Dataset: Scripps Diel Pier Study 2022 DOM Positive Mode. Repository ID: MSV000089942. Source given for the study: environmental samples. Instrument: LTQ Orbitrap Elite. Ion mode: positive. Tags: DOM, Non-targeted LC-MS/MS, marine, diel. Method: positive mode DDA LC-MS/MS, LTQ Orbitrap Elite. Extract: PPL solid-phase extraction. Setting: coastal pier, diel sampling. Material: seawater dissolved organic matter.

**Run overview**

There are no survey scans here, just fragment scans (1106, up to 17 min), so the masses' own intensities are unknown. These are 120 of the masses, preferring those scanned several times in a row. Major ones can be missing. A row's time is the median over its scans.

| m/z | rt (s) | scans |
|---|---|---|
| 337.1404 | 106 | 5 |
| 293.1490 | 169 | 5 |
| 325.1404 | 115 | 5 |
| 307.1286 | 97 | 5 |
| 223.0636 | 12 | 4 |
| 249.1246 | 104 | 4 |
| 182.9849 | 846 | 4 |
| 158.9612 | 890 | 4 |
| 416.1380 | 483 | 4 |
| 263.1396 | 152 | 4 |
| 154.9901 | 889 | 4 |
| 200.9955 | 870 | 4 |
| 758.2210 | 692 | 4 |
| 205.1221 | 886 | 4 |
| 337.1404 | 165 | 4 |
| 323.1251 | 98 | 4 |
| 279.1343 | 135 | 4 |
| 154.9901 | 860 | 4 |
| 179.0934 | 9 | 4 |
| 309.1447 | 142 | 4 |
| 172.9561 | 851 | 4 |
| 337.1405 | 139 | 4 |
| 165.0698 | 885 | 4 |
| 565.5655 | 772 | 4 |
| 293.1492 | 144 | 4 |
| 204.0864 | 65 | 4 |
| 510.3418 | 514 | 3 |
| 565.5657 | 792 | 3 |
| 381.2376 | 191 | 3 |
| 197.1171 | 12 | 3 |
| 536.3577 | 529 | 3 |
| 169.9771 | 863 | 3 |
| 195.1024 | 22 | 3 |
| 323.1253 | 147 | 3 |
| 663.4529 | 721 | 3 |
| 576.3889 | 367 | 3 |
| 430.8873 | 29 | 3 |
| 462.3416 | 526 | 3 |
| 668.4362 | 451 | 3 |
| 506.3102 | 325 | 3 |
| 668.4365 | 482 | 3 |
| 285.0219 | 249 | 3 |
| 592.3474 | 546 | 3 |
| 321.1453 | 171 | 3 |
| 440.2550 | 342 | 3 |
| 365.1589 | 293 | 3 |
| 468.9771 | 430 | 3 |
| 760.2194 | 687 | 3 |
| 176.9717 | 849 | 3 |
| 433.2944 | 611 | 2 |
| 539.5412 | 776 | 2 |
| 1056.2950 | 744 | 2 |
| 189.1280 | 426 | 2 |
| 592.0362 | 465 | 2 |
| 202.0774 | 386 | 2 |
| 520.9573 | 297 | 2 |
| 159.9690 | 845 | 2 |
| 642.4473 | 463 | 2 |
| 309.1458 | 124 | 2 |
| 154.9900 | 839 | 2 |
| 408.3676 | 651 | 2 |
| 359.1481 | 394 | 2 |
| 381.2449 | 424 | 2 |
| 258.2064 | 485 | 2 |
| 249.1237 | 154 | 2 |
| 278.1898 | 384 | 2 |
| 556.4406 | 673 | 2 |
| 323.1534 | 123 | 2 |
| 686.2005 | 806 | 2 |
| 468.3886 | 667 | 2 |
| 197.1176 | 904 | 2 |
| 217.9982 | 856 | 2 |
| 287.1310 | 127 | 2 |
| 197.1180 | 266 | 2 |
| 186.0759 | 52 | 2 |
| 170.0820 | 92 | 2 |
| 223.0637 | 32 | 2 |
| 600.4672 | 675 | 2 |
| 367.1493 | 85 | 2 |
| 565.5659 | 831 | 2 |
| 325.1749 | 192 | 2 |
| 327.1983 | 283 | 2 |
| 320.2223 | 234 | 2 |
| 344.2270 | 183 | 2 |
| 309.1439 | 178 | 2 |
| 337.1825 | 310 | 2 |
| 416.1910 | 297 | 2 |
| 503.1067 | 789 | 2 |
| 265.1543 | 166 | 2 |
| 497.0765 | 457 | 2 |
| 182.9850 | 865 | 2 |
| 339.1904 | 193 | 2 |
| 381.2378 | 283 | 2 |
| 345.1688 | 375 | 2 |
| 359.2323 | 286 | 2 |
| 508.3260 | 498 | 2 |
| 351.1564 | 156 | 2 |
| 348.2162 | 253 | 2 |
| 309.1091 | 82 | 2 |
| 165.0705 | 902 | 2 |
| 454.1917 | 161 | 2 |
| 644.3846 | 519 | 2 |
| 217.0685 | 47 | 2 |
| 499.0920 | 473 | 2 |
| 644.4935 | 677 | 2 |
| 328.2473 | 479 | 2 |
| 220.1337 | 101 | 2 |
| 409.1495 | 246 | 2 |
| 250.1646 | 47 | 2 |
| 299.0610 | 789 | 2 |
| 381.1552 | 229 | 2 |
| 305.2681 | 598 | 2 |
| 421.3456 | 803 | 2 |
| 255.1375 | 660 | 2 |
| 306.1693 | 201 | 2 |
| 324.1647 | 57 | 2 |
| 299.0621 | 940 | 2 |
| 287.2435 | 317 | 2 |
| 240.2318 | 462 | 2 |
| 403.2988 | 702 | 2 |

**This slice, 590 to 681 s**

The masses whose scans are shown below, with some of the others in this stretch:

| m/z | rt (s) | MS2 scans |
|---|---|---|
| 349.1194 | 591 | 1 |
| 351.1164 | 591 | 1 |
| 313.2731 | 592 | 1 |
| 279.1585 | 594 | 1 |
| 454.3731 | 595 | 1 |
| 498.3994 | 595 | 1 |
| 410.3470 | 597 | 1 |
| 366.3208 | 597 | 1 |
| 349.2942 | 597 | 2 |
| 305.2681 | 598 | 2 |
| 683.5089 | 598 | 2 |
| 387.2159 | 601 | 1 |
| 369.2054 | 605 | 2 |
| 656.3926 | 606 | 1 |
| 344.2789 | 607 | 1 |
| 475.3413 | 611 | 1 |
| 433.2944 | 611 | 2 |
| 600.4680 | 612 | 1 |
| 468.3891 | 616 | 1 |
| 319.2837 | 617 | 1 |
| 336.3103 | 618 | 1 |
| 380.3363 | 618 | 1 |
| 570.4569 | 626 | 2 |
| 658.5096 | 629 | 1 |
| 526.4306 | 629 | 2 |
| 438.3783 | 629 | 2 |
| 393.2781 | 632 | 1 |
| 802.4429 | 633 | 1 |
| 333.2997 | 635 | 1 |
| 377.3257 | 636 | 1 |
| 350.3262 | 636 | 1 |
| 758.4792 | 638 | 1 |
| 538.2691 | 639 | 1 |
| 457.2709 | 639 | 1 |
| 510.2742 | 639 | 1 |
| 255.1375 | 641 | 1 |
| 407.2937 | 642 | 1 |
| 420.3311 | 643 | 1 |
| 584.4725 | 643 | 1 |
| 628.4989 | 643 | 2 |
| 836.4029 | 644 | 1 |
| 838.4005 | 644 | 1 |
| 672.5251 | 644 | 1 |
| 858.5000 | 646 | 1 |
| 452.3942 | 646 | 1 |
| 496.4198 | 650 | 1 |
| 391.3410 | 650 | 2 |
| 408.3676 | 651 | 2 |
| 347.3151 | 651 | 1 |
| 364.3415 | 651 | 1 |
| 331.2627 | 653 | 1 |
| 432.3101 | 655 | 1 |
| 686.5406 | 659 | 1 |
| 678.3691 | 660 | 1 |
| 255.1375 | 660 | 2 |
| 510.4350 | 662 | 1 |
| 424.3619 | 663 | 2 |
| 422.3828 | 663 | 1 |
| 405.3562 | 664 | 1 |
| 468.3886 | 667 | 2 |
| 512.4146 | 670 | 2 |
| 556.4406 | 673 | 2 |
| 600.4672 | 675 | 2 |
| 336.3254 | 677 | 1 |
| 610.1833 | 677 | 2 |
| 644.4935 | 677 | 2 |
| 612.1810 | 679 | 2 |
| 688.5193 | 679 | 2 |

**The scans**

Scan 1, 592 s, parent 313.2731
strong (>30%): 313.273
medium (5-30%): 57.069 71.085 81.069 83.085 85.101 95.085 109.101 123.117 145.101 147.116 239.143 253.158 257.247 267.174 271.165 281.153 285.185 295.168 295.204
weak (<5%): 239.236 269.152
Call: Ion formula C19H37O3+; adduct and structure open.

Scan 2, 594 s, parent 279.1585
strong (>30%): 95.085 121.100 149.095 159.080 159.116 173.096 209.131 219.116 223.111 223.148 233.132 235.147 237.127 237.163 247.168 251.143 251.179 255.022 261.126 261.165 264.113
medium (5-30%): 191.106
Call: C16H23O4+; most likely C16H22O4 as [M+H]+. No structure assigned.

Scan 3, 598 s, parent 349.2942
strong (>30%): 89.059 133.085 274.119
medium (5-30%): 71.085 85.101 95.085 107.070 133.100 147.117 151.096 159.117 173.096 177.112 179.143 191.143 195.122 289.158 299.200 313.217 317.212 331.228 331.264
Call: Best ion formula, uncertain: C19H41O5+. Class: Organooxygen compounds.
Fragment ions:
- 71.085 = C5H11+
- 85.101 = C6H13+
- 95.085 = C7H11+
- 107.070 = C4H11O3+
- 133.100 = C10H13+
- 147.117 = C11H15+
- 151.096 = C6H15O4+
- 159.117 = C12H15+
- 179.143 = C12H19O+
- 191.143 = C13H19O+
- 195.122 = C8H19O5+
Ranked candidates for C19H40O5 [M+H]+:
- 2-[2-[2-(2-undecoxyethoxy)ethoxy]ethoxy]ethanol, CCCCCCCCCCCOCCOCCOCCOCCO 13%
- 2-[2-[2-[2-(7-methyldecoxy)ethoxy]ethoxy]ethoxy]ethanol, CCCC(C)CCCCCCOCCOCCOCCOCCO 6%
- 2-[2-[2-[2-(3-methyldecoxy)ethoxy]ethoxy]ethoxy]ethanol, CCCCCCCC(C)CCOCCOCCOCCOCCO 6%
- 2-[2-[2-[2-(4-methyldecoxy)ethoxy]ethoxy]ethoxy]ethanol, CCCCCCC(C)CCCOCCOCCOCCOCCO 6%
- 2-[2-[2-[2-(8-methyldecoxy)ethoxy]ethoxy]ethoxy]ethanol, CCC(C)CCCCCCCOCCOCCOCCOCCO 4%
- something else 65%

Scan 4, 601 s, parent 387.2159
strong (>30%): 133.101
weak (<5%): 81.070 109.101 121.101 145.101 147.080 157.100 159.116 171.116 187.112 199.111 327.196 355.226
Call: Best ion formula, uncertain: C23H31O5+.
Fragment ions:
- 133.101 = C10H13+

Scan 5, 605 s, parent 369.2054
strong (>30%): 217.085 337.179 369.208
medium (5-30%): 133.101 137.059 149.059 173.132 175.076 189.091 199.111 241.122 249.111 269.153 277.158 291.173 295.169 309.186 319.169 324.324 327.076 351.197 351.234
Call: Neutral losses: CH4O to 337.179. Tentative formulas, best first: C23H29O4+, score 0.89. If C23H29O4+: fragment formulas: 337.179 C22H25O3+, 319.169 C22H23O2+, 291.173 C21H23O+, 277.158 C20H21O+, 269.153 C18H21O2+, 249.111 C14H17O4+, 241.122 C16H17O2+, 217.085 C13H13O3+, 199.111 C14H15O+, 189.091 C12H13O2+, 173.132 C13H17+, 149.059 C9H9O2+, 137.059 C8H9O2+, 133.101 C10H13+. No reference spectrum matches.

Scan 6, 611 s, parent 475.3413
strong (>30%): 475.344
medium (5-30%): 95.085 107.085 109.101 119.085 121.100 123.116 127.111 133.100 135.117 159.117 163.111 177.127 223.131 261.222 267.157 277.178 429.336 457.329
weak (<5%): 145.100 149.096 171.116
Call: Neutral losses: H2O to 457.329, CH2O2 to 429.336. Low-mass fragments fit 171.116 C13H15+, 163.111 C11H15O+, 149.096 C10H13O+, 145.100 C11H13+, 135.117 C10H15+, 133.100 C10H13+, 127.111 C8H15O+, 123.116 C9H15+, 121.100 C9H13+, 119.085 C9H11+, 109.101 C8H13+, 107.085 C8H11+, 95.085 C7H11+. Formula: undetermined. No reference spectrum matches.

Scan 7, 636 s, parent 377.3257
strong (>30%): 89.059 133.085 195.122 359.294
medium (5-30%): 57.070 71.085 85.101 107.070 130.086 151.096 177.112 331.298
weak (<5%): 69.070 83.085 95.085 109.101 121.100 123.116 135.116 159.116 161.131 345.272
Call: Tentatively 2-[2-[2-(2-tridecoxyethoxy)ethoxy]ethoxy]ethanol, CCCCCCCCCCCCCOCCOCCOCCOCCO or a related isomer (C21H44O5, [M+H]+). Class: Organooxygen compounds.
Fragment ions:
- 57.070 = C4H9+
- 71.085 = C5H11+
- 85.101 = C6H13+
- 107.070 = C4H11O3+
- 109.101 = C8H13+
- 151.096 = C6H15O4+
- 195.122 = C8H19O5+

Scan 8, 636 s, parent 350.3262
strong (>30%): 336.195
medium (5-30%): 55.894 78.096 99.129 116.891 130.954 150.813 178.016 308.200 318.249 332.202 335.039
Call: Best ion formula, uncertain: C19H44NO4+. Another ion of the same compound would help confirm this.

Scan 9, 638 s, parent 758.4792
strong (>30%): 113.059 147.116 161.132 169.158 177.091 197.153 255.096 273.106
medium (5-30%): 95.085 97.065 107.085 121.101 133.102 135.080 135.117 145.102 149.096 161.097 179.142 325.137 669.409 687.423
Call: Low-mass fragments fit 169.158 C11H21O+, 161.132 C12H17+, 147.116 C11H15+, 135.117 C10H15+, 121.101 C9H13+, 113.059 C6H9O2+, 107.085 C8H11+, 97.065 C6H9O+, 95.085 C7H11+. Formula: undetermined. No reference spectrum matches.

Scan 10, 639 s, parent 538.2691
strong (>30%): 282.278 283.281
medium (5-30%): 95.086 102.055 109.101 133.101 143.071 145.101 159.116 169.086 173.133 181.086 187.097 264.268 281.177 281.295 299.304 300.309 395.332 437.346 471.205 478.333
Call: Low-mass fragments fit 169.086 C9H13O3+, 159.116 C12H15+, 145.101 C11H13+, 109.101 C8H13+, 95.086 C7H11+. Formula: undetermined. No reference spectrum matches.

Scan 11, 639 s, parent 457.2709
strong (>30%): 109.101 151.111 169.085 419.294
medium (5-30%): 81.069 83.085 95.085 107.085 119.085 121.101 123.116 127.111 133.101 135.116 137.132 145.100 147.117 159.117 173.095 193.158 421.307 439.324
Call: Low-mass fragments fit 169.085 C9H13O3+, 159.117 C12H15+, 151.111 C10H15O+, 147.117 C11H15+, 145.100 C11H13+, 137.132 C10H17+, 135.116 C10H15+, 133.101 C10H13+, 127.111 C8H15O+, 123.116 C9H15+, 121.101 C9H13+, 119.085 C9H11+, 109.101 C8H13+, 107.085 C8H11+, 95.085 C7H11+, 83.085 C6H11+, 81.069 C6H9+. Formula: undetermined. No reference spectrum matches.

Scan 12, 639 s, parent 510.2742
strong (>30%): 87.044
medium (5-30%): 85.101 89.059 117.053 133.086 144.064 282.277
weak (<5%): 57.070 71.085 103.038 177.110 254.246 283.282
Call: Low-mass fragments fit 133.086 C6H13O3+, 89.059 C4H9O2+, 87.044 C4H7O2+, 85.101 C6H13+. Tentative formulas, best first: C32H36N3O3+, score 0.34. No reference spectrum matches.

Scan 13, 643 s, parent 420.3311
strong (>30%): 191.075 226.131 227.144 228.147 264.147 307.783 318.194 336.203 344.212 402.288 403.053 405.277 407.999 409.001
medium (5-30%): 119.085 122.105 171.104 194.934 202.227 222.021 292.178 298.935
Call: Ion formula C22H46NO6+; adduct and structure open. This scan alone may not settle the call.

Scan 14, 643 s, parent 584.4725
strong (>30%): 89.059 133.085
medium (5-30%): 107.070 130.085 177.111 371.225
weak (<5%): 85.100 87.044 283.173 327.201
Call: Tentatively CCCCCCCCCCCCCCOCCOCCOCCOCCOCCOCCOCCOCCO or a related isomer (C30H62O9, [M+NH4]+). Class: Organooxygen compounds.
Fragment ions:
- 89.059 = C4H9O2+
- 107.070 = C4H11O3+
- 133.085 = C6H13O3+
- 177.111 = C8H17O4+
- 327.201 = C14H31O8+
- 371.225 = C16H35O9+

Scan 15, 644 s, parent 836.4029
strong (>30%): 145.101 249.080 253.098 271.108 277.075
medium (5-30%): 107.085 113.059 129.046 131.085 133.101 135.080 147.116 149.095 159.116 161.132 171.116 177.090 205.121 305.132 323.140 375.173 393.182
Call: Low-mass fragments fit 171.116 C13H15+, 161.132 C12H17+, 159.116 C12H15+, 149.095 C10H13O+, 147.116 C11H15+, 145.101 C11H13+, 135.080 C9H11O+, 133.101 C10H13+, 131.085 C10H11+, 113.059 C6H9O2+, 107.085 C8H11+. Formula: undetermined. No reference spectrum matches.

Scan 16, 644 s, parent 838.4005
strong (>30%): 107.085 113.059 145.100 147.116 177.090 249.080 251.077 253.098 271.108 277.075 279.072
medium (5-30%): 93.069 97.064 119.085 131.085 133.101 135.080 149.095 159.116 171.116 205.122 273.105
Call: Low-mass fragments fit 171.116 C13H15+, 159.116 C12H15+, 149.095 C10H13O+, 147.116 C11H15+, 145.100 C11H13+, 135.080 C9H11O+, 133.101 C10H13+, 131.085 C10H11+, 119.085 C9H11+, 113.059 C6H9O2+, 107.085 C8H11+, 97.064 C6H9O+, 93.069 C7H9+. Formula: undetermined. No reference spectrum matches.

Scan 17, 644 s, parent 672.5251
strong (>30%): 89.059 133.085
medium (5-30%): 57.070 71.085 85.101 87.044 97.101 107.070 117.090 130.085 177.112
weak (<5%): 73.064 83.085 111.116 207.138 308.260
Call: Tentatively CCCCCCCCCCCCCCOCCOCCOCCOCCOCCOCCOCCOCCOCCOCCO or a related isomer (C34H70O11, [M+NH4]+). Class: Organooxygen compounds.
Fragment ions:
- 57.070 = C4H9+
- 71.085 = C5H11+
- 73.064 = C4H9O+
- 83.085 = C6H11+
- 85.101 = C6H13+
- 87.044 = C4H7O2+
- 89.059 = C4H9O2+
- 97.101 = C7H13+
- 107.070 = C4H11O3+
- 117.090 = C6H13O2+
- 133.085 = C6H13O3+
- 177.112 = C8H17O4+

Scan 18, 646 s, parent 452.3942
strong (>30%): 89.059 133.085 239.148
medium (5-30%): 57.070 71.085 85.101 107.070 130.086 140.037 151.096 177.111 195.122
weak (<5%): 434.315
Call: Tentatively CCCCCCCCCCCCCCOCCOCCOCCOCCOCCO or a related isomer (C24H50O6, [M+NH4]+). Class: Organooxygen compounds.
Fragment ions:
- 57.070 = C4H9+
- 71.085 = C5H11+
- 85.101 = C6H13+
- 107.070 = C4H11O3+
- 151.096 = C6H15O4+
- 195.122 = C8H19O5+
- 239.148 = C10H23O6+

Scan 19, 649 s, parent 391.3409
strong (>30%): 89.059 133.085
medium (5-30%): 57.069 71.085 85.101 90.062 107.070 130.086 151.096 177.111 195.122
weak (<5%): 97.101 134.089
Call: Tentatively 2-[2-[2-(2-tetradecoxyethoxy)ethoxy]ethoxy]ethanol, CCCCCCCCCCCCCCOCCOCCOCCOCCO or a related isomer (C22H46O5, [M+H]+). Class: Organooxygen compounds.
Fragment ions:
- 57.069 = C4H9+
- 71.085 = C5H11+
- 85.101 = C6H13+
- 107.070 = C4H11O3+
- 151.096 = C6H15O4+
- 195.122 = C8H19O5+

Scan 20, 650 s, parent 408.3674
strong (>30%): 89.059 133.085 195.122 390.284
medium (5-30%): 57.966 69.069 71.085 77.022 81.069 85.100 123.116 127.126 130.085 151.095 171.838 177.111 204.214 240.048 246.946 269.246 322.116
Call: Tentatively 2-[2-[2-(2-tetradecoxyethoxy)ethoxy]ethoxy]ethanol, CCCCCCCCCCCCCCOCCOCCOCCOCCO or a related isomer (C22H46O5, [M+NH4]+). Class: Organooxygen compounds.
Fragment ions:
- 69.069 = C5H9+
- 71.085 = C5H11+
- 81.069 = C6H9+
- 85.100 = C6H13+
- 123.116 = C9H15+
- 151.095 = C6H15O4+
- 195.122 = C8H19O5+

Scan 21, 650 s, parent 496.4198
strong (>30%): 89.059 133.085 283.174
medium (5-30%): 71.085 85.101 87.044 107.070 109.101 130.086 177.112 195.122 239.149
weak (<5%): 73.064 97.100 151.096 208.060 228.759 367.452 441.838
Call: C26H58NO7+; most likely C26H54O7 as [M+NH4]+. No structure assigned.
Fragment ions:
- 71.085 = C5H11+
- 73.064 = C4H9O+
- 85.101 = C6H13+
- 87.044 = C4H7O2+
- 107.070 = C4H11O3+
- 109.101 = C8H13+
- 195.122 = C8H19O5+
- 239.149 = C10H23O6+
- 283.174 = C12H27O7+

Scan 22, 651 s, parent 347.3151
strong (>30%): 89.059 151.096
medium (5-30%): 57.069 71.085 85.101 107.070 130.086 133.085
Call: [M+H]+ of C20H42O4; probably 2-[2-(2-tetradecoxyethoxy)ethoxy]ethanol, CCCCCCCCCCCCCCOCCOCCOCCO or a near isomer. Class: Organooxygen compounds.
Fragment ions:
- 57.069 = C4H9+
- 71.085 = C5H11+
- 85.101 = C6H13+
- 107.070 = C4H11O3+
- 151.096 = C6H15O4+

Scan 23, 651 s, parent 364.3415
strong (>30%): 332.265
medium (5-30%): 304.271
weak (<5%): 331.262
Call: Best ion formula, uncertain: C20H46NO4+. This scan alone may not settle the call.

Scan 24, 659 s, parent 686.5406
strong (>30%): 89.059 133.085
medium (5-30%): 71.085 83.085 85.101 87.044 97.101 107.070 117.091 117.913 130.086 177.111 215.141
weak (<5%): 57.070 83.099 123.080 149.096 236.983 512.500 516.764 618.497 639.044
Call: Tentatively CCCCCCCCCCCCCCCOCCOCCOCCOCCOCCOCCOCCOCCOCCOCCO or a related isomer (C35H72O11, [M+NH4]+). Class: Organooxygen compounds.
Fragment ions:
- 57.070 = C4H9+
- 71.085 = C5H11+
- 83.085 = C6H11+
- 85.101 = C6H13+
- 87.044 = C4H7O2+
- 89.059 = C4H9O2+
- 97.101 = C7H13+
- 107.070 = C4H11O3+
- 117.091 = C6H13O2+
- 123.080 = C8H11O+
- 133.085 = C6H13O3+
- 149.096 = C10H13O+
- 177.111 = C8H17O4+
- 512.500 = C32H66NO3+
Ranked candidates for C35H72O11 [M+NH4]+:
- CCCCCCCCCCCCCCCOCCOCCOCCOCCOCCOCCOCCOCCOCCOCCO 40%
- something else 60%

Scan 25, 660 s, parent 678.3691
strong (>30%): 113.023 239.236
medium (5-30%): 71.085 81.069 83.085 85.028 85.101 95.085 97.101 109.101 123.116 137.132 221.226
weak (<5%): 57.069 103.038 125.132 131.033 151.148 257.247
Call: Best ion formula, uncertain: C32H56NO14+.
Fragment ions:
- 71.085 = C5H11+
- 81.069 = C6H9+
- 83.085 = C6H11+
- 85.028 = C4H5O2+
- 85.101 = C6H13+
- 95.085 = C7H11+
- 97.101 = C7H13+
- 109.101 = C8H13+
- 113.023 = C5H5O3+
- 123.116 = C9H15+
- 131.033 = C5H7O4+
- 137.132 = C10H17+
- 221.226 = C16H29+
- 239.236 = C16H31O+
- 257.247 = C16H33O2+

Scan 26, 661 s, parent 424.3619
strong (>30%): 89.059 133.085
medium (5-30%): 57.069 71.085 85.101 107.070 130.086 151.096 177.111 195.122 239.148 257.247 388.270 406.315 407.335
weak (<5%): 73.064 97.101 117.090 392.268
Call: [M+NH4]+ of C22H46O6; probably Laureth-5, CCCCCCCCCCCCOCCOCCOCCOCCOCCO or a near isomer. Class: Organooxygen compounds.
Fragment ions:
- 57.069 = C4H9+
- 71.085 = C5H11+
- 73.064 = C4H9O+
- 85.101 = C6H13+
- 107.070 = C4H11O3+
- 151.096 = C6H15O4+
- 195.122 = C8H19O5+
- 239.148 = C10H23O6+
- 407.335 = C22H47O6+ (NH3 lost)

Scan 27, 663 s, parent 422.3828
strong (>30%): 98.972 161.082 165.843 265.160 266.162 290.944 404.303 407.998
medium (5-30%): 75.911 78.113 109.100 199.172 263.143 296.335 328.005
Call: Best ion formula, uncertain: C23H52NO5+. Another ion of the same compound would help confirm this.

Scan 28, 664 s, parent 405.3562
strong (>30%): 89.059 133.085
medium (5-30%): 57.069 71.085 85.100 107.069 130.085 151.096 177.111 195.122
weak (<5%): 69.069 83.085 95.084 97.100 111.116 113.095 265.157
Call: Tentatively 2-[2-[2-(2-pentadecoxyethoxy)ethoxy]ethoxy]ethanol, CCCCCCCCCCCCCCCOCCOCCOCCOCCO or a related isomer (C23H48O5, [M+H]+). Class: Organooxygen compounds.
Fragment ions:
- 57.069 = C4H9+
- 71.085 = C5H11+
- 83.085 = C6H11+
- 85.100 = C6H13+
- 97.100 = C7H13+
- 107.069 = C4H11O3+
- 151.096 = C6H15O4+
- 195.122 = C8H19O5+

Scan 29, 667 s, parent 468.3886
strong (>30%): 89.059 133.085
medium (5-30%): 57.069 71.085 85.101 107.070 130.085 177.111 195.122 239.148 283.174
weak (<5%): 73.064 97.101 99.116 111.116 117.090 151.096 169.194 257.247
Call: C24H54NO7+; most likely C24H50O7 as [M+NH4]+. No structure assigned. Class: Organooxygen compounds.
Fragment ions:
- 57.069 = C4H9+
- 71.085 = C5H11+
- 85.101 = C6H13+
- 99.116 = C7H15+
- 107.070 = C4H11O3+
- 117.090 = C6H13O2+
- 151.096 = C6H15O4+
- 195.122 = C8H19O5+
- 239.148 = C10H23O6+
- 257.247 = C16H33O2+
- 283.174 = C12H27O7+
Ranked candidates for C24H50O7 [M+NH4]+:
- Hexaethylene glycol monododecyl ether, CCCCCCCCCCCCOCCOCCOCCOCCOCCOCCO 33%
- CCCCCCCCCCC(C)OCCOCCOCCOCCOCCOCCO (in silico) 5%
- something else 62%

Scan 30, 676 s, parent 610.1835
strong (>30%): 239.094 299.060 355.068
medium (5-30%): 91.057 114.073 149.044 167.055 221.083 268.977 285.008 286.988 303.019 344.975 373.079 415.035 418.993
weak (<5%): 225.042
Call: Reads as siloxane background ion.

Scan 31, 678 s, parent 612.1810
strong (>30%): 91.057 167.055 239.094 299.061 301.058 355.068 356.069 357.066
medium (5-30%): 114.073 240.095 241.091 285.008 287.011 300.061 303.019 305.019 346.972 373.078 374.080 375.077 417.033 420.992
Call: Formula: undetermined. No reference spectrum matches.

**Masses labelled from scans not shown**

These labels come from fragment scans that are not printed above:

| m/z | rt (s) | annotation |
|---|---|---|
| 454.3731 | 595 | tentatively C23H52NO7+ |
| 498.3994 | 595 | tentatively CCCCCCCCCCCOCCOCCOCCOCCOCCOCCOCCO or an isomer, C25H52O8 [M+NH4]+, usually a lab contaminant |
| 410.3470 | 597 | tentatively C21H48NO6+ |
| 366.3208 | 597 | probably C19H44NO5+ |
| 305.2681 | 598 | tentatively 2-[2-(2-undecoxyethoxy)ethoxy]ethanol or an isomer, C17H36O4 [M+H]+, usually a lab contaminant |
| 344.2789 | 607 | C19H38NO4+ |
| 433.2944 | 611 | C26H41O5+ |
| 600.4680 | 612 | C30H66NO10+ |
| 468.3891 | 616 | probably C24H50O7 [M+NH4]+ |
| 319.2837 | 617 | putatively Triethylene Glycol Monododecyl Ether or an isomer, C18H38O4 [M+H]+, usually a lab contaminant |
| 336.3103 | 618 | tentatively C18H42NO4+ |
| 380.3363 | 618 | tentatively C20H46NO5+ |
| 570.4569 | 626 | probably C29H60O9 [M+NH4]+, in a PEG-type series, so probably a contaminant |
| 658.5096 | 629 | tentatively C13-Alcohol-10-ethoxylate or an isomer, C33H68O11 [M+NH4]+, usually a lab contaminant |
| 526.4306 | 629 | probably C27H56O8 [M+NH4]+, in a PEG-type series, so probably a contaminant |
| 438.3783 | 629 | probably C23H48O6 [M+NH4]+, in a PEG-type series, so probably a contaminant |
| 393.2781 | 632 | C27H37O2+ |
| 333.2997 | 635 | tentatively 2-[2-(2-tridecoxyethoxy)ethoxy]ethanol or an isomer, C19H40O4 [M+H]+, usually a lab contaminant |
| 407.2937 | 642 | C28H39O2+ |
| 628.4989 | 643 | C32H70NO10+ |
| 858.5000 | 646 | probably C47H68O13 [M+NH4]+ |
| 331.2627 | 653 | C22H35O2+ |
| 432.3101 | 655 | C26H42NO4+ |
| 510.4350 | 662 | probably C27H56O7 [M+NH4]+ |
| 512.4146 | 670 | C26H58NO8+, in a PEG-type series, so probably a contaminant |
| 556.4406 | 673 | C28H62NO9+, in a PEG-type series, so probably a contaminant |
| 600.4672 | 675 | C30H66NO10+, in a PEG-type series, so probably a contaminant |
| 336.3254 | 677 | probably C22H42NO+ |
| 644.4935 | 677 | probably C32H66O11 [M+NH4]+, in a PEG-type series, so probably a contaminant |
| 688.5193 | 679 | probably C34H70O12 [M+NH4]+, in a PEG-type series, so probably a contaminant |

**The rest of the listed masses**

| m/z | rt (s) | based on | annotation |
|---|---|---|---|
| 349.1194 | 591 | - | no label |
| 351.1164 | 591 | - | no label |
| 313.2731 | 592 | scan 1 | probably C19H37O3+ |
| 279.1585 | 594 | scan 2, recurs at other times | probably C16H22O4 [M+H]+ (perhaps background, or a peak's tail) |
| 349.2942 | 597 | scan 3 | tentatively C19H41O5+ |
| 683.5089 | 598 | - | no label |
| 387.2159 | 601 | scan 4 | tentatively C23H31O5+ |
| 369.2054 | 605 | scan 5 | no label |
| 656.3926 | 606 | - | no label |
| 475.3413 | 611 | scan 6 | no label |
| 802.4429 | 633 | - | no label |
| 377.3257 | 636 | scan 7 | tentatively 2-[2-[2-(2-tridecoxyethoxy)ethoxy]ethoxy]ethanol or an isomer, C21H44O5 [M+H]+, usually a lab contaminant |
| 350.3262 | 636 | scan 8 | tentatively C19H44NO4+, in a PEG-type series, so probably a contaminant |
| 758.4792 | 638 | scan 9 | no label |
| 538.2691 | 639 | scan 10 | no label |
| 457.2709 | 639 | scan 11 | no label |
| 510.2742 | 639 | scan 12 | no label |
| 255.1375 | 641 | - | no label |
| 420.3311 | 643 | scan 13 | probably C22H46NO6+ |
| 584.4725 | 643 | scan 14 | tentatively CCCCCCCCCCCCCCOCCOCCOCCOCCOCCOCCOCCOCCO or an isomer, C30H62O9 [M+NH4]+, usually a lab contaminant |
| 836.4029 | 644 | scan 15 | no label |
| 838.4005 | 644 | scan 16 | no label |
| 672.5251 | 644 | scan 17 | tentatively CCCCCCCCCCCCCCOCCOCCOCCOCCOCCOCCOCCOCCOCCOCCO or an isomer, C34H70O11 [M+NH4]+, usually a lab contaminant |
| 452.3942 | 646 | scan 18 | tentatively CCCCCCCCCCCCCCOCCOCCOCCOCCOCCO or an isomer, C24H50O6 [M+NH4]+, usually a lab contaminant |
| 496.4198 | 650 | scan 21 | probably C26H54O7 [M+NH4]+ |
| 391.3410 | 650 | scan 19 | tentatively 2-[2-[2-(2-tetradecoxyethoxy)ethoxy]ethoxy]ethanol or an isomer, C22H46O5 [M+H]+, usually a lab contaminant |
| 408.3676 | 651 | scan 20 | tentatively 2-[2-[2-(2-tetradecoxyethoxy)ethoxy]ethoxy]ethanol or an isomer, C22H46O5 [M+NH4]+, usually a lab contaminant |
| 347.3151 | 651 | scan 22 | likely 2-[2-(2-tetradecoxyethoxy)ethoxy]ethanol or an isomer, C20H42O4 [M+H]+, usually a lab contaminant |
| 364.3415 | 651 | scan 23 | tentatively C20H46NO4+ |
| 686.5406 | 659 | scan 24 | tentatively CCCCCCCCCCCCCCCOCCOCCOCCOCCOCCOCCOCCOCCOCCOCCO or an isomer, C35H72O11 [M+NH4]+, usually a lab contaminant |
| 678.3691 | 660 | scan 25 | tentatively C32H56NO14+ |
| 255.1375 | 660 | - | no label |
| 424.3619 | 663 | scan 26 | likely Laureth-5 or an isomer, C22H46O6 [M+NH4]+, usually a lab contaminant |
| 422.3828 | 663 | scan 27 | tentatively C23H52NO5+ |
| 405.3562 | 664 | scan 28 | tentatively 2-[2-[2-(2-pentadecoxyethoxy)ethoxy]ethoxy]ethanol or an isomer, C23H48O5 [M+H]+, usually a lab contaminant |
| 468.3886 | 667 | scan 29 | probably C24H50O7 [M+NH4]+, in a PEG-type series, so probably a contaminant |
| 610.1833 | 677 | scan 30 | probably a siloxane background ion |
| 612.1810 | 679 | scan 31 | no label |